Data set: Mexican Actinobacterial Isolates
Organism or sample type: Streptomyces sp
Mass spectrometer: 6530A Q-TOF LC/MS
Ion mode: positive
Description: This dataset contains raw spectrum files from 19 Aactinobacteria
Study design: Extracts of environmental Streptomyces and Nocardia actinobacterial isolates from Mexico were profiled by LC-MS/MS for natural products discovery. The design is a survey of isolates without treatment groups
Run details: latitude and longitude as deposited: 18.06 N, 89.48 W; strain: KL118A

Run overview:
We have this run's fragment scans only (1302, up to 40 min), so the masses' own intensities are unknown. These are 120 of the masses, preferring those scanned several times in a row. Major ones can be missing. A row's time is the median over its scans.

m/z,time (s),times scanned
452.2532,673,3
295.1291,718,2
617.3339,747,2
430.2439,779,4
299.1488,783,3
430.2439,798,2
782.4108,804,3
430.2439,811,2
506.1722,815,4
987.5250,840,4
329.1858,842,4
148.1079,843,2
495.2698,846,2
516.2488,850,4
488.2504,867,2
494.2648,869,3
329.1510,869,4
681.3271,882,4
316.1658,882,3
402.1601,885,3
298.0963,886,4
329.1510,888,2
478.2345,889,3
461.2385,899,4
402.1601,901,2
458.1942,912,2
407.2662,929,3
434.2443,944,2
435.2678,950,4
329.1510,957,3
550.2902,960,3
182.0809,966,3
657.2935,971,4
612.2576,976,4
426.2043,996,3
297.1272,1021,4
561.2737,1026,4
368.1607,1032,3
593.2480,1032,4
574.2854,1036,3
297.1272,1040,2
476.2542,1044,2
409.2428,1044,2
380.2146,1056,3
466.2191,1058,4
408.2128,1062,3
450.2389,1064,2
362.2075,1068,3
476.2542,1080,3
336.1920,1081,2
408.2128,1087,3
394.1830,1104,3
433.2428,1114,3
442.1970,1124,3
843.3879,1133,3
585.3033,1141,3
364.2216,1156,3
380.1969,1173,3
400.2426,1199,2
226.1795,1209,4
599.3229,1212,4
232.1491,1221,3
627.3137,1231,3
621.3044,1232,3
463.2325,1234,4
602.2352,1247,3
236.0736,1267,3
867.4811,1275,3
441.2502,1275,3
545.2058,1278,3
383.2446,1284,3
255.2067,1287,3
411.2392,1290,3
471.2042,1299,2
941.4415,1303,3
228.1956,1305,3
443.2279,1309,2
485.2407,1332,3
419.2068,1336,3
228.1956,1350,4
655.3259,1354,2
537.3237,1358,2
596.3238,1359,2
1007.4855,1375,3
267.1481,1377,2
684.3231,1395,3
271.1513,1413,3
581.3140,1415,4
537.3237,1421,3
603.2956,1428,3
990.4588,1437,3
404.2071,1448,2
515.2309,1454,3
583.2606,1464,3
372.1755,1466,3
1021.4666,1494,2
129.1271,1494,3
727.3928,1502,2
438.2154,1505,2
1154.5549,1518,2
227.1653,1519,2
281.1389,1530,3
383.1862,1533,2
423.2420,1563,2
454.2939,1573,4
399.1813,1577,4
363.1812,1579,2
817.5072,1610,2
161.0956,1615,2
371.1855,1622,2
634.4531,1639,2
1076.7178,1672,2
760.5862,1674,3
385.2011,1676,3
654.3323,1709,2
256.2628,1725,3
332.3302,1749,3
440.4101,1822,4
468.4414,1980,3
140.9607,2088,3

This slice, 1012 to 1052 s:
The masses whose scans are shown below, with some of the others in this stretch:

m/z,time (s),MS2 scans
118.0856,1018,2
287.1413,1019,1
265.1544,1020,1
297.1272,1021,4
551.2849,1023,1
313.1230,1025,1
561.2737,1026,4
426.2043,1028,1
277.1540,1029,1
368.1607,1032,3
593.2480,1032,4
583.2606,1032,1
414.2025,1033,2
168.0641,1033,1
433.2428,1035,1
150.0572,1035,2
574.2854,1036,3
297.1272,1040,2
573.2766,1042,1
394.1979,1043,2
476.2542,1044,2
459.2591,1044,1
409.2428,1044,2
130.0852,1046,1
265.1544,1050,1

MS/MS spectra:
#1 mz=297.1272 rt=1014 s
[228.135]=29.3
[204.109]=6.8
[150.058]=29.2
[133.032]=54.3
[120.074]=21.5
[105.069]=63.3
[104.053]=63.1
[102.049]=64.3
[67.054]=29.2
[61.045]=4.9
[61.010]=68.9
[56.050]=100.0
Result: Likely formula C14H20N2O3S ([M+H]+, ion C14H21N2O3S+). Likely class: Carboxylic acids and derivatives.
Possible structures for C14H20N2O3S [M+H]+ (probability): 6% phenethylcarbamoylmethionine, CSCCC(NC(=O)NCCc1ccccc1)C(=O)O; 4% CSCCC(NC(=O)NC(C)c1ccccc1)C(=O)O; 4% H-Met-Phe-OH, CSCCC(N)C(=O)NC(Cc1ccccc1)C(=O)O; 86% none of these

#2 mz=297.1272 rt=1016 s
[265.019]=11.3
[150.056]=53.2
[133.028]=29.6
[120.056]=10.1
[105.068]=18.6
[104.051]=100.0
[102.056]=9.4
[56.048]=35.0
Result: Likely formula C14H20N2O3S ([M+H]+, ion C14H21N2O3S+).
Possible structures for C14H20N2O3S [M+H]+ (probability): 12% phenethylcarbamoylmethionine, CSCCC(NC(=O)NCCc1ccccc1)C(=O)O; 88% none of these

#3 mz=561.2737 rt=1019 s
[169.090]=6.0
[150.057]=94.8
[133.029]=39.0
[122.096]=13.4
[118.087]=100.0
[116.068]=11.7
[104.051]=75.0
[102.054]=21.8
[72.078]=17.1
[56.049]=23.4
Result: Low-mass fragments fit 118.087 C5H12NO2+, 102.054 C4H8NO2+, 56.049 C3H6N+.

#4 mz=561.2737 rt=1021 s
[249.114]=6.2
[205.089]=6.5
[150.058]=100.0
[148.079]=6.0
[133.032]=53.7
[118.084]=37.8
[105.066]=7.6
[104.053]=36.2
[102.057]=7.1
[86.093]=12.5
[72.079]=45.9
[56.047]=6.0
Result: Low-mass fragments fit 118.084 C5H12NO2+, 72.079 C4H10N+, 56.047 C3H6N+.

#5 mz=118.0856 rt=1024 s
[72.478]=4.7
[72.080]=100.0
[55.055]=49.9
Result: Mass differences fit CH2O2 to 72.080. The ion is C5H12NO2+. Likely class: Carboxylic acids and derivatives.

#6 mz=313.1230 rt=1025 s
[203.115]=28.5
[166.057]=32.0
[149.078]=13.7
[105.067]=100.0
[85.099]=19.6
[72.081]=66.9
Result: Low-mass fragments fit 85.099 C6H13+, 72.081 C4H10N+.

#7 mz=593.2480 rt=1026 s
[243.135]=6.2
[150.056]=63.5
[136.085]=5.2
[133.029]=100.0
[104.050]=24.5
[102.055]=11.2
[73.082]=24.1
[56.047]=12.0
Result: Low-mass fragments fit 102.055 C4H8NO2+, 56.047 C3H6N+.

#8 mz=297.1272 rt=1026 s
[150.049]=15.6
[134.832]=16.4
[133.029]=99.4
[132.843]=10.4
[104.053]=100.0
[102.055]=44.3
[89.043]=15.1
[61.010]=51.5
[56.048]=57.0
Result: Likely formula C14H20N2O3S ([M+H]+, ion C14H21N2O3S+). Likely class: Carboxylic acids and derivatives.
Possible structures for C14H20N2O3S [M+H]+ (probability): 12% phenethylcarbamoylmethionine, CSCCC(NC(=O)NCCc1ccccc1)C(=O)O; 88% none of these

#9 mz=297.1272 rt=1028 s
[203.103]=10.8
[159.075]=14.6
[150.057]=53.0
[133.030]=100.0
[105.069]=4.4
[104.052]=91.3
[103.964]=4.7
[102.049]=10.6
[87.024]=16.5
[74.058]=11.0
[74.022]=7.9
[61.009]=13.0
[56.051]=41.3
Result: Likely formula C14H20N2O3S ([M+H]+, ion C14H21N2O3S+). Likely class: Carboxylic acids and derivatives.
Possible structures for C14H20N2O3S [M+H]+ (probability): 12% phenethylcarbamoylmethionine, CSCCC(NC(=O)NCCc1ccccc1)C(=O)O; 88% none of these

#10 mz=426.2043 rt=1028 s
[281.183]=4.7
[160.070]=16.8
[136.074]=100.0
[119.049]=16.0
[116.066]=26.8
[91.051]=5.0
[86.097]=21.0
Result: Tentatively Phe-Tyr-Pro, NC(Cc1ccccc1)C(=O)NC(Cc1ccc(O)cc1)C(=O)N1CCCC1C(=O)O or a related isomer (C23H27N3O5, [M+H]+). This scan alone may not settle the call.

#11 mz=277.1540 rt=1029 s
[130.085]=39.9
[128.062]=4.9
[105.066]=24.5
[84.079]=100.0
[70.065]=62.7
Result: Likely formula C15H20N2O3 ([M+H]+, ion C15H21N2O3+).

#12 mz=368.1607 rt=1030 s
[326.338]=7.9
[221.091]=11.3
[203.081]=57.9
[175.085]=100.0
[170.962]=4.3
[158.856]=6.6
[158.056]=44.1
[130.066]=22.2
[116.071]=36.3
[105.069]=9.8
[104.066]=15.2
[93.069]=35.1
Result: Likely formula C20H21N3O4 ([M+H]+, ion C20H22N3O4+).

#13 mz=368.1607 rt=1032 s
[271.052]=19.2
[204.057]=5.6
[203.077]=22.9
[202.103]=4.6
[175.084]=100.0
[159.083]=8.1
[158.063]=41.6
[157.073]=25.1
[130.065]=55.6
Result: Likely formula C20H21N3O4 ([M+H]+, ion C20H22N3O4+).
Possible structures for C20H21N3O4 [M+H]+ (probability): 11% O=C(O)CCC(=NNC(=O)CNC(=O)Cc1ccccc1)c1ccccc1; 89% none of these

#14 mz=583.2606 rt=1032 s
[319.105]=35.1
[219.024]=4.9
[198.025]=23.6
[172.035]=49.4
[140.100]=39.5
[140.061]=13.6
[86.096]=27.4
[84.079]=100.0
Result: Low-mass fragments fit 86.096 C5H12N+, 84.079 C5H10N+.

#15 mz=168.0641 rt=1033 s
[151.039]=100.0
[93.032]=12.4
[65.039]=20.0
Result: Mass differences fit C2H5NO2 to 93.032. Ion formula probably C8H10NO3+.

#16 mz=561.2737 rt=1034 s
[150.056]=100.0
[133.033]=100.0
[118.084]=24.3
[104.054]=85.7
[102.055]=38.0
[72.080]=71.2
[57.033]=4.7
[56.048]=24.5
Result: Low-mass fragments fit 118.084 C5H12NO2+, 102.055 C4H8NO2+, 72.080 C4H10N+, 56.048 C3H6N+.

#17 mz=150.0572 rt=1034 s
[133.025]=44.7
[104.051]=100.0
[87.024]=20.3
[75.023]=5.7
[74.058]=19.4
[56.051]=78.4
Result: Mass differences fit CH2O2 to 104.051. Low-mass fragments fit 74.058 C3H8NO+, 56.051 C3H6N+.

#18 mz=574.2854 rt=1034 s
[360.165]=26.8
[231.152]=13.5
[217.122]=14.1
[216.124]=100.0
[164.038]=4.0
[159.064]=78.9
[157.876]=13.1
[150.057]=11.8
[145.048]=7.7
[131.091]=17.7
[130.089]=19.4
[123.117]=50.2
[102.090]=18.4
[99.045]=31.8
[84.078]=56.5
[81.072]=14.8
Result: Ion formula probably C27H44NO12+.

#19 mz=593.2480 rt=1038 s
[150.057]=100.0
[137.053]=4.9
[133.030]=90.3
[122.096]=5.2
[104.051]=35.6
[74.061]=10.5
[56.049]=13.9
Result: Low-mass fragments fit 74.061 C3H8NO+, 56.049 C3H6N+.

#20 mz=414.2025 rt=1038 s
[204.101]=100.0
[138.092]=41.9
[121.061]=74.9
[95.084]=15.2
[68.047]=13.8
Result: Likely formula C22H27N3O5 ([M+H]+, ion C22H28N3O5+).
Possible structures for C22H27N3O5 [M+H]+ (probability): 37% COc1ccccc1CNC(=O)CC(C)=NNC(=O)Cc1ccc(OC)c(OC)c1; 63% none of these

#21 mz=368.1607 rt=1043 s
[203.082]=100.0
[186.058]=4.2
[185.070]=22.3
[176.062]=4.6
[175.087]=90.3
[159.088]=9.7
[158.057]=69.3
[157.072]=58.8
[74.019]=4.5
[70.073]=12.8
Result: Likely formula C20H21N3O4 ([M+H]+, ion C20H22N3O4+). Likely class: Carboxylic acids and derivatives.

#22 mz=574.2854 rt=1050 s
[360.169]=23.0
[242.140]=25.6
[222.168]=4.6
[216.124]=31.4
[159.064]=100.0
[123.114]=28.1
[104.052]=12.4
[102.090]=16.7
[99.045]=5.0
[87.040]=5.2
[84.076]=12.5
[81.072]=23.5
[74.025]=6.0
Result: Ion formula probably C27H44NO12+.

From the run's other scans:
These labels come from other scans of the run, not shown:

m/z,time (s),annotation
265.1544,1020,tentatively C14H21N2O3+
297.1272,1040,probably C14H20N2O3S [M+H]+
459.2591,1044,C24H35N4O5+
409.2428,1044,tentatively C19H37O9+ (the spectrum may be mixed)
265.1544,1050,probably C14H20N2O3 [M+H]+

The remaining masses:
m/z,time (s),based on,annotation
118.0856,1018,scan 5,C5H12NO2+
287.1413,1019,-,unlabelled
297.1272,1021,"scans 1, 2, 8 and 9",probably C14H20N2O3S [M+H]+
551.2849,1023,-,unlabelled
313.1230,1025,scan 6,unlabelled
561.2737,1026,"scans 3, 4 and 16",unlabelled
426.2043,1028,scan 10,"tentatively Phe-Tyr-Pro or an isomer, C23H27N3O5 [M+H]+"
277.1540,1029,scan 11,probably C15H20N2O3 [M+H]+
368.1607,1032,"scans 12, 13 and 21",probably C20H21N3O4 [M+H]+
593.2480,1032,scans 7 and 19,unlabelled
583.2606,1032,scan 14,unlabelled
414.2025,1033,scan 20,probably C22H27N3O5 [M+H]+
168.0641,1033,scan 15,tentatively C8H10NO3+
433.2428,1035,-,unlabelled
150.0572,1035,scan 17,unlabelled
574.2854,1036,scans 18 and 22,tentatively C27H44NO12+
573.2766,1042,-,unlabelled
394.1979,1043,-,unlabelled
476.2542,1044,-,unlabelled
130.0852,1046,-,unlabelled